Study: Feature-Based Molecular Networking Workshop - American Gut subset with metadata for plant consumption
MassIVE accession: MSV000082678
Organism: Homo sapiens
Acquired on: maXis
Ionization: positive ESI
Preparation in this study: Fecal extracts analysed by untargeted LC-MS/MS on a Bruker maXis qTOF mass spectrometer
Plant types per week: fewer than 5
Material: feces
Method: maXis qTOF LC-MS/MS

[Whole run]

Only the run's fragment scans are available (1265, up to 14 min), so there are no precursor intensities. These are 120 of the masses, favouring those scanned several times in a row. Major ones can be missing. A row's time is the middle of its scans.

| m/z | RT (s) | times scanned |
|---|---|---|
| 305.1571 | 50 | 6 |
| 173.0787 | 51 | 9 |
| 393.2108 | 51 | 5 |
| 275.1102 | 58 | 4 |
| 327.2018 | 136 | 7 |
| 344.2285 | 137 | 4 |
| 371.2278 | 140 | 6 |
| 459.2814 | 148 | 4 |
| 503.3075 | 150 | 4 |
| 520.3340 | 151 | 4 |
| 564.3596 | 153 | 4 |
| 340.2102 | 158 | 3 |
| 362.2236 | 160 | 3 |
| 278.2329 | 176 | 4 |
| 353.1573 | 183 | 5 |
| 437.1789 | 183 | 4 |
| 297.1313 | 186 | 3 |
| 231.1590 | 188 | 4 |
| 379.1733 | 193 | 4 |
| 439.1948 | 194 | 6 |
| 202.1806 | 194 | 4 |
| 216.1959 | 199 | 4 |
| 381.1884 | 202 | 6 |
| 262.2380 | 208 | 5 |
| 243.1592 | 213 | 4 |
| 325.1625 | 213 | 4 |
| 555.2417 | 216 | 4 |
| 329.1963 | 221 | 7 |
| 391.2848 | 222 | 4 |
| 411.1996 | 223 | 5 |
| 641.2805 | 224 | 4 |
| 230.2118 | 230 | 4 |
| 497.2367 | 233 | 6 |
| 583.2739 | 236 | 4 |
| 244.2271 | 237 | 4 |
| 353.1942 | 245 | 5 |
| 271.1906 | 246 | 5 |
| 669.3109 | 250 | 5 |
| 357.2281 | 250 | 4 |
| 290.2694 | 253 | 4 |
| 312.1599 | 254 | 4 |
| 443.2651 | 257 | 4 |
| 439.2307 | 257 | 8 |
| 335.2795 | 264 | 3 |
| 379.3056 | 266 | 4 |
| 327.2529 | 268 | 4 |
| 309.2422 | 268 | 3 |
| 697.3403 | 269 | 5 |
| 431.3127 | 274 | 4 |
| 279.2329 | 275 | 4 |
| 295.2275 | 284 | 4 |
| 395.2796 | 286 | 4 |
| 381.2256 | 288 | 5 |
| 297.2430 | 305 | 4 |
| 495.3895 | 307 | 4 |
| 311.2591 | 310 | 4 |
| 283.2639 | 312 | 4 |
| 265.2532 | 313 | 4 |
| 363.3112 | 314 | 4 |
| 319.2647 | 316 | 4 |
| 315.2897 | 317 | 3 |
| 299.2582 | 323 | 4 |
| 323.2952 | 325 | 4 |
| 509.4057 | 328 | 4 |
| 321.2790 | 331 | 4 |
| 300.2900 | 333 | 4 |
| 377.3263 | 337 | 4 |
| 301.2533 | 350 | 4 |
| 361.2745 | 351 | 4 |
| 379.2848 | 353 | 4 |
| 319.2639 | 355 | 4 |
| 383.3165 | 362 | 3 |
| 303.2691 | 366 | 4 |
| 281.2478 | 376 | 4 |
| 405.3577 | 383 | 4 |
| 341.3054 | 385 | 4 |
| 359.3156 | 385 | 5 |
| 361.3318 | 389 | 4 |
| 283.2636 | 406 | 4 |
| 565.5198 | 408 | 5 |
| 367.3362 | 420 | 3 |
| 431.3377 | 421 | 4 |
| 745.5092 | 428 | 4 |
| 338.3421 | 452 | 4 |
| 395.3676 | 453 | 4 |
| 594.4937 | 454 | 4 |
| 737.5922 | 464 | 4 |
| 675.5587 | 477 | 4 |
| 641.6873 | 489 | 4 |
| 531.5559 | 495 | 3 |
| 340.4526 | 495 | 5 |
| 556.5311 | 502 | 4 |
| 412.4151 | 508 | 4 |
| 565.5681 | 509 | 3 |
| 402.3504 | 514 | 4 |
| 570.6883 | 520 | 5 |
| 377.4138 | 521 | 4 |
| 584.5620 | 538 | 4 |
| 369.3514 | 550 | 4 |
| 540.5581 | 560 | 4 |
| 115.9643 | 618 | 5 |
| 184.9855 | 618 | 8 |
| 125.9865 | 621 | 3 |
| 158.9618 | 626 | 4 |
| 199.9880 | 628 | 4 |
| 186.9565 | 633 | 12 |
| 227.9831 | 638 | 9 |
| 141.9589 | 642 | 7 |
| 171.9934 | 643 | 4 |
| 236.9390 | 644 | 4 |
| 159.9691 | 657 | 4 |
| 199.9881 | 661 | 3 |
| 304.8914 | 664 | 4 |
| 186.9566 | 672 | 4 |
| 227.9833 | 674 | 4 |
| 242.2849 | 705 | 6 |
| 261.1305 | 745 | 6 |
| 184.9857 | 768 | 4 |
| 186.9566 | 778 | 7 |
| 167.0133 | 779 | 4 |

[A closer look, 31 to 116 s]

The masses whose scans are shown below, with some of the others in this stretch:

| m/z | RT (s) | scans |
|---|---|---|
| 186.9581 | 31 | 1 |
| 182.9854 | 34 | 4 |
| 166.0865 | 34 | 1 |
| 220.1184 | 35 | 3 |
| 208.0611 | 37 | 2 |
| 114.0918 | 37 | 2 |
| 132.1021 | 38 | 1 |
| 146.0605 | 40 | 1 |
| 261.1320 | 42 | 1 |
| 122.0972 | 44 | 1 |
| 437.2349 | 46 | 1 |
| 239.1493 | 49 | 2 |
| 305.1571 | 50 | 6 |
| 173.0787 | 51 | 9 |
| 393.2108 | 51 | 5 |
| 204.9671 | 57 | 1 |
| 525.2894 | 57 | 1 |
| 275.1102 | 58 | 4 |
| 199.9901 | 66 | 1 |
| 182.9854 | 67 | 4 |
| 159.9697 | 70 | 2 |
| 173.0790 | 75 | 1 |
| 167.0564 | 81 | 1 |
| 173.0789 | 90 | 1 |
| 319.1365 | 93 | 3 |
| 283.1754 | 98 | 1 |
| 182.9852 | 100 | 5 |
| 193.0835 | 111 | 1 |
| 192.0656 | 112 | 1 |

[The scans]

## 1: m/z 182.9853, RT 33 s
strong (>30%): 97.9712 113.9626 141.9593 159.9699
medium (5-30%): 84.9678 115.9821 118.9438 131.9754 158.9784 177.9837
Likely inorganic or metal-containing ion.

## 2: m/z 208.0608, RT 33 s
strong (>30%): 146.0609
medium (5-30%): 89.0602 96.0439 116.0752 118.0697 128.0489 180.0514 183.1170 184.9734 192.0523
Ion C10H10NO4+, likely [M+H]+ of C10H9NO4; structure open.
Peaks: m/z 96.0439 C5H6NO+ | m/z 128.0489 C9H6N+ | m/z 146.0609 C9H8NO+

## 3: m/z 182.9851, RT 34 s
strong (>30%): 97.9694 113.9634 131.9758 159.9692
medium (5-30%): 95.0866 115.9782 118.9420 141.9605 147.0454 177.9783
Likely inorganic or metal-containing ion.

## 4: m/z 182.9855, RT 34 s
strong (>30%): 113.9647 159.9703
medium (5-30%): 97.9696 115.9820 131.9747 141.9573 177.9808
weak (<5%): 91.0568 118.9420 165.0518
Likely inorganic or metal-containing ion.

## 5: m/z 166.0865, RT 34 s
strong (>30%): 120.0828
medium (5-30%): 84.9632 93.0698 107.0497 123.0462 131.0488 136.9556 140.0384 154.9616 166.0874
Ion formula C9H12NO2+; adduct and structure open.

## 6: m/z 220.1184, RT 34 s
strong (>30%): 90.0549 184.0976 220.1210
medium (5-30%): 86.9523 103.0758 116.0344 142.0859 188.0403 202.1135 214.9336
Mass differences fit 2 H2O to 184.0976. Low-mass fragments fit 116.0344 C4H6NO3+, 90.0549 C3H8NO2+.

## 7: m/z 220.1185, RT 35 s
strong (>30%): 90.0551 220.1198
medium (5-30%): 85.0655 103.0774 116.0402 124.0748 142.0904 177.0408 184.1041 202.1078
[M+H]+ of C9H17NO5; best candidate, uncertain: pantothenic acid, CC(C)(CO)C(O)C(=O)NCCC(=O)O.

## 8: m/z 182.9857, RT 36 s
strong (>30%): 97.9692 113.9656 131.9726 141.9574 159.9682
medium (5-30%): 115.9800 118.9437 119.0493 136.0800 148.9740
Likely inorganic or metal-containing ion.

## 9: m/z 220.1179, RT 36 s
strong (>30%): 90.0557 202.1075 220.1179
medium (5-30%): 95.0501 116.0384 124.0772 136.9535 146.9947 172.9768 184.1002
[M+H]+ of C9H17NO5; best candidate, uncertain: pantothenic acid, CC(C)(CO)C(O)C(=O)NCCC(=O)O. A better scan would help confirm this.
Peaks: m/z 90.0557 C3H8NO2+ | m/z 95.0501 C6H7O+ | m/z 124.0772 C7H10NO+ | m/z 202.1075 C9H16NO4+ | m/z 220.1179 precursor
Candidates for C9H17NO5 [M+H]+, with the chance of each: pantothenic acid, CC(C)(CO)C(O)C(=O)NCCC(=O)O: 0.54 | 2-[(2,4-dihydroxy-3,3-dimethylbutanoyl)amino]propanoic acid, CC(NC(=O)C(O)C(C)(C)CO)C(=O)O: 0.03 | none of these: 0.43

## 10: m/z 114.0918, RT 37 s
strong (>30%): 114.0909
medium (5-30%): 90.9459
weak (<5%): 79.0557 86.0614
Tentative composition C6H12NO+. A better scan would help confirm this.

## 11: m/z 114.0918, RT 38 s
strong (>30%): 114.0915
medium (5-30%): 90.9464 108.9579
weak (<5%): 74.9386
Tentative composition C6H12NO+.

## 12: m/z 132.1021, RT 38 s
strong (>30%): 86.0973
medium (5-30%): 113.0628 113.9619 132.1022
Ion C6H14NO2+, likely [M+H]+ of C6H13NO2; structure open. Likely class: Carboxylic acids and derivatives.
Peaks: m/z 86.0973 C5H12N+ | m/z 132.1022 precursor

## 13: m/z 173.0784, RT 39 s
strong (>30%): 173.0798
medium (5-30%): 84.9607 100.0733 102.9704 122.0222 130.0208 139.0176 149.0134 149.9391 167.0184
Tentative composition C6H14NaO4+. This spectrum alone may not be enough to confirm it.

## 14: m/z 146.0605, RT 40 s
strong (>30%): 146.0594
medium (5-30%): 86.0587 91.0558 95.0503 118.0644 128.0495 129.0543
Tentative composition C9H8NO+. May be an in-source fragment.

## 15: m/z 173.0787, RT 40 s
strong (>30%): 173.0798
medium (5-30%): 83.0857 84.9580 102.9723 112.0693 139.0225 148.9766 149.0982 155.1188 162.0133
Not annotated.

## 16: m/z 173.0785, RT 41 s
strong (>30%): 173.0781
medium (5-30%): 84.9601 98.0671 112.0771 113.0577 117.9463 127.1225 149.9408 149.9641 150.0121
Mass differences fit C2H4O2 to 113.0577.

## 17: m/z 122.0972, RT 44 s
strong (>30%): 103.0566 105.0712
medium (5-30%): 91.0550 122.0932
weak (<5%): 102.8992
Ion formula C8H12N+; adduct and structure open.
Peaks: m/z 91.0550 C7H7+ | m/z 105.0712 C8H9+

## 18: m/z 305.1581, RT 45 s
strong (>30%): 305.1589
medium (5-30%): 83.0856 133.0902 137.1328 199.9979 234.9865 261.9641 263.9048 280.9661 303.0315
Low-mass fragments fit 137.1328 C10H17+, 83.0856 C6H11+.

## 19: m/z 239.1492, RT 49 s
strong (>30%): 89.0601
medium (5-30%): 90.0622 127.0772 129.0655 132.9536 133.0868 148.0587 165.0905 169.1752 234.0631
Ion C10H23O6+, likely [M+H]+ of C10H22O6; structure open.

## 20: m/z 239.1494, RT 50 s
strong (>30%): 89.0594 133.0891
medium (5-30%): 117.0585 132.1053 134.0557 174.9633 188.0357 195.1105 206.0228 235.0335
Tentative composition C10H23O6+. Some main peaks are unassigned, so the spectrum may be mixed.

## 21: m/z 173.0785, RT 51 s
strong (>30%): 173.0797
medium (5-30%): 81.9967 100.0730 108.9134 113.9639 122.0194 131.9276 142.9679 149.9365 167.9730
Tentative composition C6H14NaO4+. This spectrum alone may not be enough to confirm it.

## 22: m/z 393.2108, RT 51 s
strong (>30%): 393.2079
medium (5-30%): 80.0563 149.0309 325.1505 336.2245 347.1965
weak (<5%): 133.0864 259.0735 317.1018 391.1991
Mass differences fit C5H8 to 325.1505.

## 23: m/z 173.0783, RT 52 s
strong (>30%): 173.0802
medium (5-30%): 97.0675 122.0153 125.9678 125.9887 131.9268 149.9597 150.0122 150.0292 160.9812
Tentative composition C6H14NaO4+. This spectrum alone may not be enough to confirm it.

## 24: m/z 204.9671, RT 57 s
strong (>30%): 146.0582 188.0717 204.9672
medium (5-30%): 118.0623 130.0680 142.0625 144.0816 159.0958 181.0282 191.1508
No confident match or formula.

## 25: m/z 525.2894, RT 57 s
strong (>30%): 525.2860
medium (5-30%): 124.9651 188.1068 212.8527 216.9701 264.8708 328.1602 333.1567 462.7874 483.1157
Tentative composition C22H46NaO12+. This ion alone may not settle the call.

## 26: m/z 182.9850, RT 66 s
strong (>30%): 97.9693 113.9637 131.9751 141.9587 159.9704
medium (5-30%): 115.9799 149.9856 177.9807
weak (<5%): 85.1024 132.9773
Likely inorganic or metal-containing ion.

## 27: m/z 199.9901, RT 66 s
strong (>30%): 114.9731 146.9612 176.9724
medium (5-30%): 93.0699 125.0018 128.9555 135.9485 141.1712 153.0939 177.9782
Likely inorganic or metal-containing ion. A better scan would help confirm this.

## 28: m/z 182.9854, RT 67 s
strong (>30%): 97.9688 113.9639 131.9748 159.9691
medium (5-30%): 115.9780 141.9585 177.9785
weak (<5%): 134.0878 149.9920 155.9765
Likely inorganic or metal-containing ion.

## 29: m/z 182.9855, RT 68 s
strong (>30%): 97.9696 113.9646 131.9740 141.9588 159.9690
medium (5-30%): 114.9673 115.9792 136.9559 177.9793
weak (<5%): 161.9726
Likely inorganic or metal-containing ion.

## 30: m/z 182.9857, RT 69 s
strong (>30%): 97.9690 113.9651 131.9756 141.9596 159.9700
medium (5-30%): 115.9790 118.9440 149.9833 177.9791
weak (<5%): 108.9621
Likely inorganic or metal-containing ion.

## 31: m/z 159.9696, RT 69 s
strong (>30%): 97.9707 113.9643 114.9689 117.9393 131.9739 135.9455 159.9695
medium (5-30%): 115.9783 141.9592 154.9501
Likely inorganic or metal-containing ion. A better scan would help confirm this.

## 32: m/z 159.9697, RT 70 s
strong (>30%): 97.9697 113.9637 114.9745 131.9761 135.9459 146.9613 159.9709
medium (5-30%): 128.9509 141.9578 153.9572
Likely inorganic or metal-containing ion.

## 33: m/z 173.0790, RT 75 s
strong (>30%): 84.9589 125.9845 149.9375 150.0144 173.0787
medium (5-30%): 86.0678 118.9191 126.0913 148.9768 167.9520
Tentative composition C6H14NaO4+. This spectrum alone may not be enough to confirm it. Some main peaks are unassigned, so the spectrum may be mixed.

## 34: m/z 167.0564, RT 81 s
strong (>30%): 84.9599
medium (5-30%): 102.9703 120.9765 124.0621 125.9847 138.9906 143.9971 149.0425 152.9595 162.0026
Tentative composition C6H7N4O2+. This spectrum alone may not be enough to confirm it. Some main peaks are unassigned, so the spectrum may be mixed.

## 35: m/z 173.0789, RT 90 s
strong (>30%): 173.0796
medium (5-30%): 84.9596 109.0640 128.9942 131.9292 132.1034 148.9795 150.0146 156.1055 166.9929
Mass differences fit CH2O2 + H2O to 109.0640.

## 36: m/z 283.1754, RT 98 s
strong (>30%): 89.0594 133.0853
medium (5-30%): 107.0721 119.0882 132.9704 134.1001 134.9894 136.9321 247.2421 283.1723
[M+H]+ of C12H26O7; best candidate, uncertain: Hexaethylene glycol, OCCOCCOCCOCCOCCOCCO. Some main peaks are unassigned, so the spectrum may be mixed.

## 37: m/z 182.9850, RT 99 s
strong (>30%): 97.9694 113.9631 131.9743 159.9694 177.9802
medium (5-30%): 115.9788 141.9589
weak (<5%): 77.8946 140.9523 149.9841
Likely inorganic or metal-containing ion.

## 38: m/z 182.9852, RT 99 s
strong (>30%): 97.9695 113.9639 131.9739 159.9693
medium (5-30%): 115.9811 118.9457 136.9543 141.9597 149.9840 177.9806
Likely inorganic or metal-containing ion.

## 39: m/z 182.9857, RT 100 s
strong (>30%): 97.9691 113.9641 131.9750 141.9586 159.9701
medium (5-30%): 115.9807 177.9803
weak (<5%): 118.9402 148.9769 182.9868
Likely inorganic or metal-containing ion.

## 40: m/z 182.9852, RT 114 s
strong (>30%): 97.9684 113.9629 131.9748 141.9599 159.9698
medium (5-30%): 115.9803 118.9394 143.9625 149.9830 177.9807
Likely inorganic or metal-containing ion.

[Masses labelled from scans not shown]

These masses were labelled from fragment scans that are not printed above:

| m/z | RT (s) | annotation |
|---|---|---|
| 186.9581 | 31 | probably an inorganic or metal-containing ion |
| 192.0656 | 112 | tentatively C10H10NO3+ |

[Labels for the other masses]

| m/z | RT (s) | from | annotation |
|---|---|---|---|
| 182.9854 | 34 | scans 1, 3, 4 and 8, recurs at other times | probably an inorganic or metal-containing ion (perhaps background, or a peak's tail) |
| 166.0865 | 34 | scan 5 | probably C9H12NO2+ |
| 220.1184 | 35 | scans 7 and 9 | tentatively pantothenic acid, C9H17NO5 [M+H]+ |
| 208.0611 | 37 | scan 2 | probably C10H9NO4 [M+H]+ |
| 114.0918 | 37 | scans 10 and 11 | tentatively C6H12NO+ |
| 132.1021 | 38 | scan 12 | probably C6H13NO2 [M+H]+ |
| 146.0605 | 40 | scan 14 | tentatively C9H8NO+ |
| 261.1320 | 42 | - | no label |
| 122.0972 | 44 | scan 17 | C8H12N+ |
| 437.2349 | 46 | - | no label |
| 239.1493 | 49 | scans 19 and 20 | probably C10H22O6 [M+H]+ |
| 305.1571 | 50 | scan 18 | no label |
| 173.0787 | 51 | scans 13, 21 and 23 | tentatively C6H14NaO4+ |
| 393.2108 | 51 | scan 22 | no label |
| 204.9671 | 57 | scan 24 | no label |
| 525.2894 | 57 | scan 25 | tentatively C22H46NaO12+ |
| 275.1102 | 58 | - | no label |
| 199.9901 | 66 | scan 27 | probably an inorganic or metal-containing ion |
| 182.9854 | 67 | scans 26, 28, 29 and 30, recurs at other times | probably an inorganic or metal-containing ion (perhaps background, or a peak's tail) |
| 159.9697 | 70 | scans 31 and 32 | probably an inorganic or metal-containing ion |
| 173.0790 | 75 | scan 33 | tentatively C6H14NaO4+ (the spectrum may be mixed) |
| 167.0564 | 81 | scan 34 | tentatively C6H7N4O2+ (the spectrum may be mixed) |
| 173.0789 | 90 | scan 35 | no label |
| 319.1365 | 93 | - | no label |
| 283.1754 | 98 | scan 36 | tentatively Hexaethylene glycol, C12H26O7 [M+H]+ (the spectrum may be mixed), usually a lab contaminant |
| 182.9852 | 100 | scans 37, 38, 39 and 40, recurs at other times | probably an inorganic or metal-containing ion (perhaps background, or a peak's tail) |
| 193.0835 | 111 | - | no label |